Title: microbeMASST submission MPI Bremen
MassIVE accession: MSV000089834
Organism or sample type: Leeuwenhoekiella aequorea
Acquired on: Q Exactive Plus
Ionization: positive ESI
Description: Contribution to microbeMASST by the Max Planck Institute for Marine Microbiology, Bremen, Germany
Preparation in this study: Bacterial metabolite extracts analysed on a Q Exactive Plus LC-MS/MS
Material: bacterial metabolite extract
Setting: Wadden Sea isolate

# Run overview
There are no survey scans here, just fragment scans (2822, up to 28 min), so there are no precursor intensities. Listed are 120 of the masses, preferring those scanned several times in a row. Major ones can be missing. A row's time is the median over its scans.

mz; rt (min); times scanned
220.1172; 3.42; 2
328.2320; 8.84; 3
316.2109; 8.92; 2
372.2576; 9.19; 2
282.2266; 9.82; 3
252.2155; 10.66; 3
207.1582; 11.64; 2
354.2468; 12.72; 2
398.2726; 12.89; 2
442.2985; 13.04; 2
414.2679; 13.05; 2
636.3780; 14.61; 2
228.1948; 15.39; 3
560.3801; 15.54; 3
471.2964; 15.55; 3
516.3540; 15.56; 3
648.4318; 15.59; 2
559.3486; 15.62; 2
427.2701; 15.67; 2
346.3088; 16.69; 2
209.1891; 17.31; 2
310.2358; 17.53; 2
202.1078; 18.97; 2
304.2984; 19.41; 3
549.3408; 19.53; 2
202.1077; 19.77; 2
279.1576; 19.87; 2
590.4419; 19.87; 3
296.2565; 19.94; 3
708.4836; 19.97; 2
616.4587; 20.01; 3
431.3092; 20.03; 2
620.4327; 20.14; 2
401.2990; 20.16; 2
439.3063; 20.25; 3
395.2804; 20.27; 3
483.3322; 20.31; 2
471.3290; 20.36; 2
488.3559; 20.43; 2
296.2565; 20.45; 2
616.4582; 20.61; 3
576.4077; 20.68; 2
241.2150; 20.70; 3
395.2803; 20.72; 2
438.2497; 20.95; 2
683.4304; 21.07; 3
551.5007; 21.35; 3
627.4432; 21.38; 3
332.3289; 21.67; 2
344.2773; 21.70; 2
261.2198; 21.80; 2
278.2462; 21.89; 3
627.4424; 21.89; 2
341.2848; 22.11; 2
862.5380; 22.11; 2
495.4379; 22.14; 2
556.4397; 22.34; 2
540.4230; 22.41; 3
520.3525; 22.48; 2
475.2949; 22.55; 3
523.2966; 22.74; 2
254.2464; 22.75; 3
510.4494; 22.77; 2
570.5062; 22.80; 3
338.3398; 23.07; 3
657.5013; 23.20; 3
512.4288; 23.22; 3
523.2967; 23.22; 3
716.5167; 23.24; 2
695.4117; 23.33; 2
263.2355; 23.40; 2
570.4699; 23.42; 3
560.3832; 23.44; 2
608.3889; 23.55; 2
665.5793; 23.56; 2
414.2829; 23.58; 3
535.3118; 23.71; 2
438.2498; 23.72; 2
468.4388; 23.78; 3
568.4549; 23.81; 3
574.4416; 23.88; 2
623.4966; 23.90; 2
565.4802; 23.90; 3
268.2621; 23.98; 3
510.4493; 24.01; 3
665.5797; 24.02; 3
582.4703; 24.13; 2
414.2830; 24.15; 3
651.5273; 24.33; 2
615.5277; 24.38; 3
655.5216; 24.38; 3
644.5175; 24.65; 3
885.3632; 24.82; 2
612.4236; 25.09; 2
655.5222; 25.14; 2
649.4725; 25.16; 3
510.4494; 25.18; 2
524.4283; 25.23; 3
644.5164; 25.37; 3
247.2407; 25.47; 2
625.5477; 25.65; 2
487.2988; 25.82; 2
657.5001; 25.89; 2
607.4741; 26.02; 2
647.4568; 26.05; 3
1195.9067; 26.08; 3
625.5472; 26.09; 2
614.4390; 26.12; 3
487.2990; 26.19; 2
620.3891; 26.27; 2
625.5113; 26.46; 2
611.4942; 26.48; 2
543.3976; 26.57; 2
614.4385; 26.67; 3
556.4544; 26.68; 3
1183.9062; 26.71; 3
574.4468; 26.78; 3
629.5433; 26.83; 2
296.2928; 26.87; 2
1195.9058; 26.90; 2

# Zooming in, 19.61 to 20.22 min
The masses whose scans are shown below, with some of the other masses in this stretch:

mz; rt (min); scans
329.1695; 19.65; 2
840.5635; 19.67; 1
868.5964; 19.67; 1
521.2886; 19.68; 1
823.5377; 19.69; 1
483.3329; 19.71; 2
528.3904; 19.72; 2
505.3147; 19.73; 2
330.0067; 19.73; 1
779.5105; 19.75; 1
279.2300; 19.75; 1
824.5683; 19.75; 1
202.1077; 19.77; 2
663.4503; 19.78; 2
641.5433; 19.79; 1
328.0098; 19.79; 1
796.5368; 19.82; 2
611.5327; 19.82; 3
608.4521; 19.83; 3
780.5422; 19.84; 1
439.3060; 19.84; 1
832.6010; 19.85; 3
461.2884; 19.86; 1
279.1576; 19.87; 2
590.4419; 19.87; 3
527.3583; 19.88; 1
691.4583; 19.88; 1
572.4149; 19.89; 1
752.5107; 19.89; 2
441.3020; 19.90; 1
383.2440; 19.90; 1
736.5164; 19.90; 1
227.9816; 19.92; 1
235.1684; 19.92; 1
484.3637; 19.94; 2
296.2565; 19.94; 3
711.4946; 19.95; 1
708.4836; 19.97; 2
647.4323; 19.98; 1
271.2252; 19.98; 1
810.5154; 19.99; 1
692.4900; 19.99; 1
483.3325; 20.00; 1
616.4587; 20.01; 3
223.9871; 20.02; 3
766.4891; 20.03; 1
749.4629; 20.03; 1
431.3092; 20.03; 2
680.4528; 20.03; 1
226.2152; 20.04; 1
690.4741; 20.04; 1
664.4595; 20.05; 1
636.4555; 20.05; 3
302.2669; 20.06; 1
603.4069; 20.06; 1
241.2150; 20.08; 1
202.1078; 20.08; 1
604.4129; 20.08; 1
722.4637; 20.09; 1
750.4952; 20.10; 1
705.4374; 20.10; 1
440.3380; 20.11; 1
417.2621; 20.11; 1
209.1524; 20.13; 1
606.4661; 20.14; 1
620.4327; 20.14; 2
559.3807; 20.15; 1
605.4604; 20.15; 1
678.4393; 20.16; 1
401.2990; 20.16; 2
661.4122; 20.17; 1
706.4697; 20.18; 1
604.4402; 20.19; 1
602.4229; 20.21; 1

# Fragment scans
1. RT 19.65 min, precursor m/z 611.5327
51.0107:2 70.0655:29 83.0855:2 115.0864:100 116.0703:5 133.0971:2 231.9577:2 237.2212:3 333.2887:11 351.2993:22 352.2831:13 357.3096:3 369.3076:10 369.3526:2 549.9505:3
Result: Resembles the [M+H]+ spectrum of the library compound (CCCCCCCCCCCCCCC(=O)OC(CCCCCCC)CCCCCCC(=O)NC(CCCN)C(=O)O, m/z 597.5201); the precursor differs by +CH2. Formula C36H70N2O5, [M+H]+. Most simply one more CH2 (methylated form or homolog), position undetermined. The link is tentative.
Fragment ions:
  70.0655: C4H8N+
  115.0864: C5H11N2O+
  116.0703: C5H10NO2+
  133.0971: C5H13N2O2+
  237.2212: C16H29O+
  333.2887: C21H37N2O+
  351.2993: C21H39N2O2+
  352.2831: C21H38NO3+
  357.3096: C20H41N2O3+

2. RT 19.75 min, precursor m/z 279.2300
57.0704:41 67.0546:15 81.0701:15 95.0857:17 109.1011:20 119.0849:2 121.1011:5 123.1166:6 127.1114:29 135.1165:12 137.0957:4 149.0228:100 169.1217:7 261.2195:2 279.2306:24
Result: Ion formula C18H31O2+; adduct and structure open.
Fragment ions:
  57.0704: C4H9+
  67.0546: C5H7+
  81.0701: C6H9+ (C12H22O2 lost)
  95.0857: C7H11+ (C11H20O2 lost)
  109.1011: C8H13+ (C10H18O2 lost)
  121.1011: C9H13+ (C9H18O2 lost)
  123.1166: C9H15+ (C9H16O2 lost)
  127.1114: C8H15O+ (C10H16O lost)
  135.1165: C10H15+ (C8H16O2 lost)
  137.0957: C9H13O+ (C9H18O lost)
  169.1217: C10H17O2+ (C8H14 lost)
  279.2306: C18H31O2+ precursor

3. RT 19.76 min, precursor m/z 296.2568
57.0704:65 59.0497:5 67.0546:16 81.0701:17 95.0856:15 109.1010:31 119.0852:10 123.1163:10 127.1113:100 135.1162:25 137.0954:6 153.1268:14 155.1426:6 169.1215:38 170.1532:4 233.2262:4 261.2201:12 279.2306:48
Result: Ion formula C18H34NO2+; adduct and structure open.
Fragment ions:
  57.0704: C4H9+
  59.0497: C3H7O+
  67.0546: C5H7+
  81.0701: C6H9+
  95.0856: C7H11+
  109.1010: C8H13+ (C10H21NO2 lost)
  119.0852: C9H11+
  123.1163: C9H15+ (C9H19NO2 lost)
  127.1113: C8H15O+ (C10H19NO lost)
  135.1162: C10H15+ (C8H19NO2 lost)
  137.0954: C9H13O+ (C9H21NO lost)
  153.1268: C10H17O+ (C8H17NO lost)
  155.1426: C10H19O+ (C8H15NO lost)
  169.1215: C10H17O2+ (C8H17N lost)
  170.1532: C10H20NO+ (C8H14O lost)
  233.2262: C17H29+ (CH5NO2 lost)
  261.2201: C18H29O+ (H2O + NH3 lost)
  279.2306: C18H31O2+ (NH3 lost)

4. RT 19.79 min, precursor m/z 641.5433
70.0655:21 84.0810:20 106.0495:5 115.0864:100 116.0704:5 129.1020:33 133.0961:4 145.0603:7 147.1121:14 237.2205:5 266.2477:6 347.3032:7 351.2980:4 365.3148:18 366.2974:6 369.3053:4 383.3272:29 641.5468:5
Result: C37H73N2O6+; most likely C37H72N2O6 as [M+H]+. No structure assigned. Class: Carboxylic acids and derivatives.
Fragment ions:
  70.0655: C4H8N+
  84.0810: C5H10N+
  106.0495: C3H8NO3+
  115.0864: C5H11N2O+
  116.0704: C5H10NO2+
  129.1020: C6H13N2O+
  133.0961: C5H13N2O2+
  145.0603: C5H9N2O3+
  147.1121: C6H15N2O2+
  237.2205: C16H29O+
  266.2477: C17H32NO+
  365.3148: C22H41N2O2+
  383.3272: C22H43N2O3+
  641.5468: C37H73N2O6+ precursor
Candidates for C37H72N2O6 [M+H]+, with the chance of each:
  CC(C)CCCCCCCCCCCC(CC(=O)NC(CCCN)C(=O)O)OC(=O)CC(O)CCCCCCCCCC(C)C (in silico) 0.07
  CC(C)CCCCCCCCCCCC(O)CC(=O)NC(CCCN)C(=O)OC(CCCCCCCCCC(C)C)CC(=O)O (in silico) 0.03
  something else 0.90

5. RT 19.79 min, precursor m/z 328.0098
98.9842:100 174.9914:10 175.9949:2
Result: Best ion formula, uncertain: C9H19Cl3O4P+. The selected precursor is its M+1 isotope peak.

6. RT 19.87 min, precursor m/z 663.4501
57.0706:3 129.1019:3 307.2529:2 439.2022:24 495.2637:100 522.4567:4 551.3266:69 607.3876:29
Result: [M+H]+ of C42H63O4P, probably Tris(2,4-di-tert-butylphenyl)phosphate, CC(C)(C)c1ccc(OP(=O)(Oc2ccc(C(C)(C)C)cc2C(C)(C)C)Oc2ccc(C(C)(C)C)cc2C(C)(C)C)c(C(C)(C)C)c1.
Fragment ions:
  439.2022: C26H32O4P+
  495.2637: C30H40O4P+ (C12H24 lost)
  551.3266: C34H48O4P+ (C8H16 lost)
  607.3876: C38H56O4P+ (C4H8 lost)
Candidates for C42H63O4P [M+H]+, with the chance of each:
  Tris(2,4-di-tert-butylphenyl)phosphate, CC(C)(C)c1ccc(OP(=O)(Oc2ccc(C(C)(C)C)cc2C(C)(C)C)Oc2ccc(C(C)(C)C)cc2C(C)(C)C)c(C(C)(C)C)c1 0.80
  tris(3,5-ditert-butylphenyl) phosphate, CC(C)(C)c1cc(OP(=O)(Oc2cc(C(C)(C)C)cc(C(C)(C)C)c2)Oc2cc(C(C)(C)C)cc(C(C)(C)C)c2)cc(C(C)(C)C)c1 0.04
  something else 0.16

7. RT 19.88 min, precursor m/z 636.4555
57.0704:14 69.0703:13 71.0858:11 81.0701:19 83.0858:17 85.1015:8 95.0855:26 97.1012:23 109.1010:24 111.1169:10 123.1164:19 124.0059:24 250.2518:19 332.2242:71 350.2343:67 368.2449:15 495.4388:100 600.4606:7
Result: Fragments are those of a phosphatidylethanolamine. Mass fits PE 28:0, C33H66NO8P, as [M+H]+.
Fragment ions:
  57.0704: C4H9+
  69.0703: C5H9+
  71.0858: C5H11+
  81.0701: C6H9+
  83.0858: C6H11+
  85.1015: C6H13+
  95.0855: C7H11+
  97.1012: C7H13+
  109.1010: C8H13+
  111.1169: C8H15+
  123.1164: C9H15+
  250.2518: C17H32N+
  495.4388: C31H59O4+ (C2H8NO4P lost)

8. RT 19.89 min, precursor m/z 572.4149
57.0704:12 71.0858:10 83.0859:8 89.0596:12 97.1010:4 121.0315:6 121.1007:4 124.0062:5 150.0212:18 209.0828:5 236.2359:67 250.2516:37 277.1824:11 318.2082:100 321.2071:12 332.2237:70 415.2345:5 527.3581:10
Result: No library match. No formula scored well. Small ions: 89.0596 C4H9O2+, 83.0859 C6H11+, 71.0858 C5H11+, 57.0704 C4H9+.

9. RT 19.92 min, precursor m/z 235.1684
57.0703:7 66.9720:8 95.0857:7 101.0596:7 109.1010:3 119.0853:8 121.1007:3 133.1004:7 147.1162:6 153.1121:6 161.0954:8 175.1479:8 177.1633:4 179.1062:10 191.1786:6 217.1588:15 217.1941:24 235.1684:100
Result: C15H23O2+; most likely C15H22O2 as [M+H]+. No structure assigned.
Fragment ions:
  57.0703: C4H9+ (C11H14O2 lost)
  95.0857: C7H11+ (C8H12O2 lost)
  101.0596: C5H9O2+ (C10H14 lost)
  109.1010: C8H13+ (C7H10O2 lost)
  119.0853: C9H11+ (C6H12O2 lost)
  121.1007: C9H13+ (C6H10O2 lost)
  133.1004: C10H13+ (C5H10O2 lost)
  147.1162: C11H15+ (C4H8O2 lost)
  161.0954: C11H13O+ (C4H10O lost)
  175.1479: C13H19+ (C2H4O2 lost)
  177.1633: C13H21+ (C2H2O2 lost)
  179.1062: C11H15O2+ (C4H8 lost)
  191.1786: C14H23+ (CO2 lost)
  217.1588: C15H21O+ (H2O lost)
  235.1684: C15H23O2+ precursor

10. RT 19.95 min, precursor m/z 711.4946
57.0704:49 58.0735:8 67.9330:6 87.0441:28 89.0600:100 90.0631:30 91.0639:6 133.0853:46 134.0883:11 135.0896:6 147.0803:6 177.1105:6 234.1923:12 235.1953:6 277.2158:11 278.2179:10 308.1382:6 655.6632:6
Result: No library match. No formula scored well. Small ions: 89.0600 C4H9O2+, 87.0441 C4H7O2+. Possible markers: 89.0600 (polyethylene glycol unit).

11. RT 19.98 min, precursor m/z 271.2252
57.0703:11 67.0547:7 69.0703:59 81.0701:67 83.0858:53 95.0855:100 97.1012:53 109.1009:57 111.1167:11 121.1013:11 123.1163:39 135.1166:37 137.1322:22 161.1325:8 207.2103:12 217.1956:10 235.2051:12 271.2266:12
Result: Ion formula C16H31O3+; adduct and structure open.
Fragment ions:
  57.0703: C4H9+
  67.0547: C5H7+
  69.0703: C5H9+
  81.0701: C6H9+ (C10H22O3 lost)
  83.0858: C6H11+ (C10H20O3 lost)
  95.0855: C7H11+ (C9H20O3 lost)
  97.1012: C7H13+ (C9H18O3 lost)
  109.1009: C8H13+ (C8H18O3 lost)
  111.1167: C8H15+ (C8H16O3 lost)
  121.1013: C9H13+
  123.1163: C9H15+ (C7H16O3 lost)
  135.1166: C10H15+
  137.1322: C10H17+ (C6H14O3 lost)
  207.2103: C15H27+ (CH2O2 + H2O lost)
  217.1956: C16H25+ (3 H2O lost)
  235.2051: C16H27O+ (2 H2O lost)
  271.2266: C16H31O3+ precursor

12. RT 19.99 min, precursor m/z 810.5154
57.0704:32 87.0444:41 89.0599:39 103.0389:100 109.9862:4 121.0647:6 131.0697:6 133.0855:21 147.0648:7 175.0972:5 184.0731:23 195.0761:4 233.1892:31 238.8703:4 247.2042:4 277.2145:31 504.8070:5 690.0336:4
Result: C40H76NO15+; most likely C40H72O15 as [M+NH4]+. No structure assigned. Class: Benzene and substituted derivatives.
Fragment ions:
  57.0704: C4H9+
  87.0444: C4H7O2+
  89.0599: C4H9O2+
  103.0389: C4H7O3+
  121.0647: C8H9O+
  131.0697: C6H11O3+
  133.0855: C6H13O3+
  147.0648: C6H11O4+
  233.1892: C16H25O+
  247.2042: C17H27O+
Candidates for C40H72O15 [M+NH4]+, with the chance of each:
  CCCCCCCCc1ccc(OCCOCCOCCOCCOCCOCCOCCOCCOCCOCCOCCOCCOCC(=O)O)cc1 0.18
  CC(C)(C)CC(C)(C)c1ccc(OCCOCCOCCOCCOCCOCCOCCOCCOCCOCCOCCOCCOCC(=O)O)cc1 (in silico) 0.16
  something else 0.66

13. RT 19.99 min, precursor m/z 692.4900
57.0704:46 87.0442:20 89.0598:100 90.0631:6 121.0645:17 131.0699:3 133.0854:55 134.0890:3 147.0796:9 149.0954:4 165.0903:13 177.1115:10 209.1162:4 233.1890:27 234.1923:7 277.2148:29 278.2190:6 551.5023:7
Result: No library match. No formula scored well. Small ions: 133.0854 C6H13O3+, 121.0645 C8H9O+, 89.0598 C4H9O2+, 87.0442 C4H7O2+, 57.0704 C4H9+. Possible markers: 133.0854 (polyethylene glycol unit), 89.0598 (polyethylene glycol unit).

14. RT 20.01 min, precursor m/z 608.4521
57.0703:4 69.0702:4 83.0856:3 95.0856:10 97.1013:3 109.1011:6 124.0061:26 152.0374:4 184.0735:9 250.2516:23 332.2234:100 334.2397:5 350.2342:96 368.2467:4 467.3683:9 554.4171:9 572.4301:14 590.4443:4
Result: Ion formula C32H66NO7S+; adduct and structure open.
Fragment ions:
  57.0703: C4H9+
  69.0702: C5H9+
  95.0856: C7H11+
  109.1011: C8H13+
  124.0061: C2H6NO3S+
  250.2516: C17H32N+
  334.2397: C17H36NO3S+
  350.2342: C17H36NO4S+
  590.4443: C32H64NO6S+ (H2O lost)

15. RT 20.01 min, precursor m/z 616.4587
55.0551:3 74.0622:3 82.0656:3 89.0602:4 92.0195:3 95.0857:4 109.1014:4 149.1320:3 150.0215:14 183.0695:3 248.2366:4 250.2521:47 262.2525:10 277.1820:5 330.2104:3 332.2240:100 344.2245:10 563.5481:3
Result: Best ion formula, uncertain: C34H66NO6S+.
Fragment ions:
  109.1014: C8H13+
  150.0215: C4H8NO3S+
  248.2366: C17H30N+
  250.2521: C17H32N+
  262.2525: C18H32N+
  332.2240: C17H34NO3S+
  344.2245: C18H34NO3S+

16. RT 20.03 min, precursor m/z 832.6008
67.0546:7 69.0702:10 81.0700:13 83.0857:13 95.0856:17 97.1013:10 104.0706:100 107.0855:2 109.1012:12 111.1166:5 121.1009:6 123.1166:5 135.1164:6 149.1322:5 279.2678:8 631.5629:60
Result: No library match. No formula scored well. Small ions: 135.1164 C10H15+, 123.1166 C9H15+, 121.1009 C9H13+, 111.1166 C8H15+, 109.1012 C8H13+, 104.0706 C4H10NO2+, 97.1013 C7H13+, 95.0856 C7H11+, 83.0857 C6H11+, 81.0700 C6H9+, 69.0702 C5H9+, 67.0546 C5H7+.

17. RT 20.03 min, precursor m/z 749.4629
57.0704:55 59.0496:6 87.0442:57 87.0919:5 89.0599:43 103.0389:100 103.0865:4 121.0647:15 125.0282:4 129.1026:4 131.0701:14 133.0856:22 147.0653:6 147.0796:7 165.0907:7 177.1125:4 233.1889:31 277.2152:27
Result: Ion formula C38H69O14+; adduct and structure open. This ion alone may not settle the call.
Fragment ions:
  57.0704: C4H9+
  59.0496: C3H7O+
  87.0442: C4H7O2+
  89.0599: C4H9O2+
  103.0389: C4H7O3+
  121.0647: C8H9O+
  131.0701: C6H11O3+
  133.0856: C6H13O3+
  147.0653: C6H11O4+
  147.0796: C10H11O+
  165.0907: C10H13O2+
  233.1889: C16H25O+
  277.2152: C18H29O2+

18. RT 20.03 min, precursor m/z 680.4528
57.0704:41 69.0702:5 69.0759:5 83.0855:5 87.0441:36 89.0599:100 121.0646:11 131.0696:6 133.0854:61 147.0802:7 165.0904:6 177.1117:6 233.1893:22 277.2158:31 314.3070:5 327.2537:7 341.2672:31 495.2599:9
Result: Best ion formula, uncertain: C34H66NO12+.
Fragment ions:
  57.0704: C4H9+
  69.0702: C5H9+
  83.0855: C6H11+
  87.0441: C4H7O2+
  89.0599: C4H9O2+
  121.0646: C8H9O+
  131.0696: C6H11O3+
  133.0854: C6H13O3+
  147.0802: C10H11O+
  165.0904: C10H13O2+
  177.1117: C8H17O4+
  233.1893: C16H25O+
  277.2158: C18H29O2+
  327.2537: C19H35O4+
  341.2672: C20H37O4+

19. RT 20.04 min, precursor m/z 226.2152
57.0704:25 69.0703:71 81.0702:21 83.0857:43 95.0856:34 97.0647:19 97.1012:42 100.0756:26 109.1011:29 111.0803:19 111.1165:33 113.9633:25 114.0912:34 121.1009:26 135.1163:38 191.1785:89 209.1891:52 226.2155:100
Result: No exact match. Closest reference: FA 18:1 amide ([M+H]+ 282.2791), shifted by -56.0626 (-C4H8). Likely C14H27NO, observed as [M+H]+. Reads as C4H8 fewer (shorter chain). The scaffold is a hypothesis.
Fragment ions:
  57.0704: C4H9+ (C10H19NO lost)
  69.0703: C5H9+ (C9H19NO lost)
  81.0702: C6H9+ (C8H19NO lost)
  83.0857: C6H11+ (C8H17NO lost)
  95.0856: C7H11+ (C7H17NO lost)
  97.0647: C6H9O+ (C8H19N lost)
  97.1012: C7H13+ (C7H15NO lost)
  100.0756: C5H10NO+ (C9H18 lost)
  109.1011: C8H13+ (C6H15NO lost)
  111.0803: C7H11O+ (C7H17N lost)
  111.1165: C8H15+ (C6H13NO lost)
  114.0912: C6H12NO+ (C8H16 lost)
  121.1009: C9H13+
  191.1785: C14H23+ (H2O + NH3 lost)
  209.1891: C14H25O+ (NH3 lost)
  226.2155: C14H28NO+ precursor

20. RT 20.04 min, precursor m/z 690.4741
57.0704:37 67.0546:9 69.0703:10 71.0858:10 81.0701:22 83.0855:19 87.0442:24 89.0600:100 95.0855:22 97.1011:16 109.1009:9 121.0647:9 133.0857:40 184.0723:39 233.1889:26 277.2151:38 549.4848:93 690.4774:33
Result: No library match. Ranked ion formulas (unconfirmed): C36H68NO11+, score 0.73. Assuming C36H68NO11+: fragment formulas: 549.4848 C35H65O4+, 277.2151 C18H29O2+, 233.1889 C16H25O+, 133.0857 C6H13O3+, 121.0647 C8H9O+, 109.1009 C8H13+, 97.1011 C7H13+, 95.0855 C7H11+, 89.0600 C4H9O2+, 87.0442 C4H7O2+, 83.0855 C6H11+, 81.0701 C6H9+, 71.0858 C5H11+, 69.0703 C5H9+, 67.0546 C5H7+, 57.0704 C4H9+.

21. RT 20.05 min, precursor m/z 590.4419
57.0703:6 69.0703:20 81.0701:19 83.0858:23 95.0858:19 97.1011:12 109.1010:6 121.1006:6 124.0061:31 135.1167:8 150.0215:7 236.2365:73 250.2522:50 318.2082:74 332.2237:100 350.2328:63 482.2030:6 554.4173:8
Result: [M+H]+ of C32H63NO6S; a weak lead is CC(C)CCCCCCCCCC=CC(O)C(CS(=O)(=O)O)NC(=O)C(O)CCCCCCCCCCC(C)C or something close to it.
Fragment ions:
  57.0703: C4H9+
  69.0703: C5H9+
  81.0701: C6H9+
  83.0858: C6H11+
  95.0858: C7H11+
  97.1011: C7H13+
  109.1010: C8H13+
  121.1006: C9H13+
  124.0061: C2H6NO3S+
  135.1167: C10H15+
  150.0215: C4H8NO3S+
  236.2365: C16H30N+
  250.2522: C17H32N+
  318.2082: C16H32NO3S+
  332.2237: C17H34NO3S+
Candidates, with the chance of each:
  CC(C)CCCCCCCCCC=CC(O)C(CS(=O)(=O)O)NC(=O)C(O)CCCCCCCCCCC(C)C as [M+H]+ 0.32
  CCCCCCCCCCCCC=CC(O)C(CS(=O)(=O)O)NC(=O)C(O)CCCCCCCCCCCCC as [M+H]+ 0.10
  RIF-1, CC(C)CCCCCCCCCCC(O)C(=O)NC(CS(=O)(=O)O)C(O)CC(O)CCCCCCCCCC(C)C as [M+H-H2O]+ 0.03
  something else 0.55

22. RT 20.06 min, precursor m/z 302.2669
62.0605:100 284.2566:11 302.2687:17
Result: C17H36NO3+; most likely C17H35NO3 as [M+H]+. No structure assigned.
Fragment ions:
  62.0605: C2H8NO+
  302.2687: C17H36NO3+ precursor
Candidates for C17H35NO3 [M+H]+, with the chance of each:
  CCCCCCCCCCCCC(O)CC(=O)NCCO (in silico) 0.17
  O=C(CCCCCCCCCCCCCCO)NCCO (in silico) 0.04
  something else 0.79

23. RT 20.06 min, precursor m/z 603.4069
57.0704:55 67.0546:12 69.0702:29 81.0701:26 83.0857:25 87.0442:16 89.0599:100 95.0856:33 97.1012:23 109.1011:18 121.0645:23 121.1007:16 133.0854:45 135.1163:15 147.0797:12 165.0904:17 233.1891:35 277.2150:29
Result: Best ion formula, uncertain: C32H59O10+.
Fragment ions:
  57.0704: C4H9+
  67.0546: C5H7+
  69.0702: C5H9+
  81.0701: C6H9+
  83.0857: C6H11+
  87.0442: C4H7O2+
  89.0599: C4H9O2+
  95.0856: C7H11+
  97.1012: C7H13+
  109.1011: C8H13+
  121.0645: C8H9O+
  121.1007: C9H13+
  133.0854: C6H13O3+
  135.1163: C10H15+
  147.0797: C10H11O+
  165.0904: C10H13O2+
  233.1891: C16H25O+
  277.2150: C18H29O2+

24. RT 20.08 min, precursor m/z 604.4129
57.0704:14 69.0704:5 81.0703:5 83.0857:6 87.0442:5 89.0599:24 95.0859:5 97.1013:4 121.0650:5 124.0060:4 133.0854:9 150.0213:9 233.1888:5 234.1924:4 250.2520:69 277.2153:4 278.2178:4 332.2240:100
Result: Best ion formula, uncertain: C32H59O10+. The selected precursor is its M+1 isotope peak.

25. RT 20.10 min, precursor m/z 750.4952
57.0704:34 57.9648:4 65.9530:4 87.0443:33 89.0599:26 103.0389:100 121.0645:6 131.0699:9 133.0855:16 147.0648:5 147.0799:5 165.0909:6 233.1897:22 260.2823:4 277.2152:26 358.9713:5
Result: C38H72NO13+; most likely C38H68O13 as [M+NH4]+. No structure assigned.
Fragment ions:
  57.0704: C4H9+
  87.0443: C4H7O2+
  89.0599: C4H9O2+
  103.0389: C4H7O3+
  121.0645: C8H9O+
  131.0699: C6H11O3+
  133.0855: C6H13O3+
  147.0648: C6H11O4+
  147.0799: C10H11O+
  165.0909: C10H13O2+
  233.1897: C16H25O+
  277.2152: C18H29O2+

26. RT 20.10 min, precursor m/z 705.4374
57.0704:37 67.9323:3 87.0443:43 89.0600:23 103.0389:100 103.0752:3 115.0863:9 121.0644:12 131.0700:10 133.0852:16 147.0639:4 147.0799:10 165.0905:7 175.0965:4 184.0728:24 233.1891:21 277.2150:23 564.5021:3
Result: C36H65O13+; most likely C36H64O13 as [M+H]+. No structure assigned.
Fragment ions:
  57.0704: C4H9+
  87.0443: C4H7O2+
  89.0600: C4H9O2+
  103.0389: C4H7O3+
  121.0644: C8H9O+
  131.0700: C6H11O3+
  133.0852: C6H13O3+
  147.0799: C10H11O+
  165.0905: C10H13O2+
  175.0965: C8H15O4+
  233.1891: C16H25O+
  277.2150: C18H29O2+
Candidates for C36H64O13 [M+H]+, with the chance of each:
  CC(C)(C)CC(C)(C)c1ccc(OCCOCCOCCOCCOCCOCCOCCOCCOCCOCCOCC(=O)O)cc1 0.49
  CCCCCCCCc1ccc(OCCOCCOCCOCCOCCOCCOCCOCCOCCOCCOCC(=O)O)cc1 0.21
  something else 0.30

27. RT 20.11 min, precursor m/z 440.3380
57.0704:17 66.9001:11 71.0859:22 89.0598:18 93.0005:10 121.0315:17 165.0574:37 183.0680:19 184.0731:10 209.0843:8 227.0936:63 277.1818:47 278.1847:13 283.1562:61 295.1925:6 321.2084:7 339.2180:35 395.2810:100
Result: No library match. No formula scored well. Mass differences fit C2H7N to 395.2810. Small ions: 89.0598 C4H9O2+, 71.0859 C5H11+, 57.0704 C4H9+. Possible markers: 89.0598 (polyethylene glycol unit).

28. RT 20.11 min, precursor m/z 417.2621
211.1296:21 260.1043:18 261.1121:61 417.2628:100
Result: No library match. No formula scored well.

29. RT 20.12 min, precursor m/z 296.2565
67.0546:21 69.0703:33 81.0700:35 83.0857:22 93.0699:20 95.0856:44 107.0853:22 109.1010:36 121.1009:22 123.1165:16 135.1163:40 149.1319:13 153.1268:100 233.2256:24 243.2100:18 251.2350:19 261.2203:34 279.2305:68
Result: Ion formula C18H34NO2+; adduct and structure open.
Fragment ions:
  67.0546: C5H7+
  69.0703: C5H9+
  81.0700: C6H9+
  83.0857: C6H11+
  93.0699: C7H9+
  95.0856: C7H11+
  107.0853: C8H11+ (C10H23NO2 lost)
  109.1010: C8H13+ (C10H21NO2 lost)
  121.1009: C9H13+ (C9H21NO2 lost)
  123.1165: C9H15+ (C9H19NO2 lost)
  135.1163: C10H15+ (C8H19NO2 lost)
  149.1319: C11H17+ (C7H17NO2 lost)
  153.1268: C10H17O+ (C8H17NO lost)
  233.2256: C17H29+ (CH5NO2 lost)
  243.2100: C18H27+ (2 H2O + NH3 lost)
  261.2203: C18H29O+ (H2O + NH3 lost)
  279.2305: C18H31O2+ (NH3 lost)

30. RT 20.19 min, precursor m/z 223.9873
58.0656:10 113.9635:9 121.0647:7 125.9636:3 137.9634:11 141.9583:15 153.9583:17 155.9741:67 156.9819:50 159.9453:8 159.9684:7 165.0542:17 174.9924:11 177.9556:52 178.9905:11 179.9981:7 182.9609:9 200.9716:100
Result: Reads as inorganic or metal-containing ion.

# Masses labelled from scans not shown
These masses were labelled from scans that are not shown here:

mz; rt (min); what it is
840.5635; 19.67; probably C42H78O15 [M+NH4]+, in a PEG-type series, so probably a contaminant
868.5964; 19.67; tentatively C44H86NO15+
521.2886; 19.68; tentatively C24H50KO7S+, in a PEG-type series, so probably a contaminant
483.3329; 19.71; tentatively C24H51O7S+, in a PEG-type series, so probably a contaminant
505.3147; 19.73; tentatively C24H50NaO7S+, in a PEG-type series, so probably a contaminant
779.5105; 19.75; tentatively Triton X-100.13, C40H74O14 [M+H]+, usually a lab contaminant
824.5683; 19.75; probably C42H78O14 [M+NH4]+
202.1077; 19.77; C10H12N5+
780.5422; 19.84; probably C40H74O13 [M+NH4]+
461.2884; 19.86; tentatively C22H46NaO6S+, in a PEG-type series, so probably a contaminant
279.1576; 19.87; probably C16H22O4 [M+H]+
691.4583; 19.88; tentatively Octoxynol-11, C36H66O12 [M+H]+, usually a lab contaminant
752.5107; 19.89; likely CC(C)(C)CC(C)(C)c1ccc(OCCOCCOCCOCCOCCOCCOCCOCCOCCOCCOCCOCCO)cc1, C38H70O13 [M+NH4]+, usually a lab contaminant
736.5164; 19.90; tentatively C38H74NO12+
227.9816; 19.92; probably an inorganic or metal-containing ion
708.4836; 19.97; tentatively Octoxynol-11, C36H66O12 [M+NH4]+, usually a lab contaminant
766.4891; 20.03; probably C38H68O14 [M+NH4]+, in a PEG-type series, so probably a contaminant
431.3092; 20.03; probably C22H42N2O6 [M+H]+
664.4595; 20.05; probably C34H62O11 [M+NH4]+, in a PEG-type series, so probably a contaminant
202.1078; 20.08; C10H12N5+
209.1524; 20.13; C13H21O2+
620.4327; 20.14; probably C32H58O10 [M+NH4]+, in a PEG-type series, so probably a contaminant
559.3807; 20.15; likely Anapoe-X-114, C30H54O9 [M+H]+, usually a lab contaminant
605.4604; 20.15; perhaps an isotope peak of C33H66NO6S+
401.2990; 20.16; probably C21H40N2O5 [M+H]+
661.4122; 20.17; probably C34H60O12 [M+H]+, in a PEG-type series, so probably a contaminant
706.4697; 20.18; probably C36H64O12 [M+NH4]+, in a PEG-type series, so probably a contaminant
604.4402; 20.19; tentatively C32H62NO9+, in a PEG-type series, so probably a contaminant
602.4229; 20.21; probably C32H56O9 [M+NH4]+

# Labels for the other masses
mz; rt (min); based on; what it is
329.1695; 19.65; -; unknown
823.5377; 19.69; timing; probably [M+H]+ of the molecule that gives 840.5635 (C42H78O15), in a PEG-type series, so probably a contaminant
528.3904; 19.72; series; likely a PEG-type polymer or detergent, in a series 44.026 Da apart in neutral mass
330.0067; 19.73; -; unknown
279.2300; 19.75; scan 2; C18H31O2+
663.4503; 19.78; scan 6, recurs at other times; likely Tris(2,4-di-tert-butylphenyl)phosphate, C42H63O4P [M+H]+, usually a lab contaminant (perhaps background, or a peak's tail)
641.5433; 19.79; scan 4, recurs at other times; probably C37H72N2O6 [M+H]+ (perhaps background, or a peak's tail)
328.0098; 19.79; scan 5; perhaps an isotope peak of C9H19Cl3O4P+
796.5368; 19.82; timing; probably [M+NH4]+ of the molecule that gives 779.5105 (tentatively Triton X-100.13), usually a lab contaminant
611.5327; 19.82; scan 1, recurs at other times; probably C36H70N2O5 [M+H]+ (perhaps background, or a peak's tail)
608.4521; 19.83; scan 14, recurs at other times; C32H66NO7S+ (perhaps background, or a peak's tail)
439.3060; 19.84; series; likely a PEG-type polymer or detergent, in a series 44.026 Da apart in neutral mass
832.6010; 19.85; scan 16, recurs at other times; unknown (perhaps background, or a peak's tail)
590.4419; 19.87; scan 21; tentatively CC(C)CCCCCCCCCC=CC(O)C(CS(=O)(=O)O)NC(=O)C(O)CCCCCCCCCCC(C)C or an isomer, C32H63NO6S [M+H]+
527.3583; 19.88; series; likely a PEG-type polymer or detergent, in a series 44.026 Da apart in neutral mass
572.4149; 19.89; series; likely a PEG-type polymer or detergent, in a series 44.026 Da apart in neutral mass
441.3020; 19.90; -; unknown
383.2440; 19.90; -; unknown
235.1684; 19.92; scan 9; probably C15H22O2 [M+H]+
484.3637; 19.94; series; likely a PEG-type polymer or detergent, in a series 44.026 Da apart in neutral mass
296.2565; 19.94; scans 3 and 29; C18H34NO2+
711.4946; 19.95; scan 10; unknown
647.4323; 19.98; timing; probably [M+H]+ of the molecule that gives 664.4595 (C34H62O11), in a PEG-type series, so probably a contaminant
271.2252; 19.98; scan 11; C16H31O3+
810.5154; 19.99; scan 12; probably C40H72O15 [M+NH4]+, in a PEG-type series, so probably a contaminant
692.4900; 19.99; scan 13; unknown
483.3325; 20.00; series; likely a PEG-type polymer or detergent, in a series 44.026 Da apart in neutral mass
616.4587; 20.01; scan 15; tentatively C34H66NO6S+
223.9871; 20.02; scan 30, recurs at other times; probably an inorganic or metal-containing ion (perhaps background, or a peak's tail)
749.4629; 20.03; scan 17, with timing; probably [M+H]+ of the molecule that gives 766.4891 (C38H68O14), in a PEG-type series, so probably a contaminant
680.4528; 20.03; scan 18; tentatively C34H66NO12+
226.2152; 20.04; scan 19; probably C14H27NO [M+H]+
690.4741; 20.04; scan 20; unknown
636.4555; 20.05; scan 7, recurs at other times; PE 28:0, C33H66NO8P [M+H]+ (perhaps background, or a peak's tail)
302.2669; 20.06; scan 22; probably C17H35NO3 [M+H]+
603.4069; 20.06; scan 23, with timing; probably [M+H]+ of the molecule that gives 620.4327 (C32H58O10), in a PEG-type series, so probably a contaminant
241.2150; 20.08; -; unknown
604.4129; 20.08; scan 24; perhaps an isotope peak of C32H59O10+
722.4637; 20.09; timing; probably [M+NH4]+ of the molecule that gives 705.4374 (C36H64O13), in a PEG-type series, so probably a contaminant
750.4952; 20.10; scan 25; probably C38H68O13 [M+NH4]+, in a PEG-type series, so probably a contaminant
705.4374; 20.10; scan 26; probably C36H64O13 [M+H]+, in a PEG-type series, so probably a contaminant
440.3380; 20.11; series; likely a PEG-type polymer or detergent, in a series 44.026 Da apart in neutral mass
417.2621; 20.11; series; likely a PEG-type polymer or detergent, in a series 44.026 Da apart in neutral mass
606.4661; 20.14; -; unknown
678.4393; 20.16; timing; probably [M+NH4]+ of the molecule that gives 661.4122 (C34H60O12), in a PEG-type series, so probably a contaminant

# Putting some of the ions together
- At 19.67 min, 2 masses probably come from one molecule, C42H78O15, in a PEG-type series, so probably a contaminant: 840.5635 [M+NH4]+ and 823.5377 [M+H]+.
- At 19.75 min, 2 masses probably come from one molecule, tentatively Triton X-100.13 (C40H74O14), usually a lab contaminant: 779.5105 [M+H]+ and 796.5368 [M+NH4]+.
- At 20.03 min, 2 masses probably come from one molecule, C38H68O14, in a PEG-type series, so probably a contaminant: 766.4891 [M+NH4]+ and 749.4629 [M+H]+.
- At 20.05 min, 2 masses probably come from one molecule, C34H62O11, in a PEG-type series, so probably a contaminant: 664.4595 [M+NH4]+ and 647.4323 [M+H]+.
- At 20.10 min, 2 masses probably come from one molecule, C36H64O13, in a PEG-type series, so probably a contaminant: 705.4374 [M+H]+ and 722.4637 [M+NH4]+.
- At 20.14 min, 2 masses probably come from one molecule, C32H58O10, in a PEG-type series, so probably a contaminant: 620.4327 [M+NH4]+ and 603.4069 [M+H]+.
- At 20.17 min, 2 masses probably come from one molecule, C34H60O12, in a PEG-type series, so probably a contaminant: 661.4122 [M+H]+ and 678.4393 [M+NH4]+.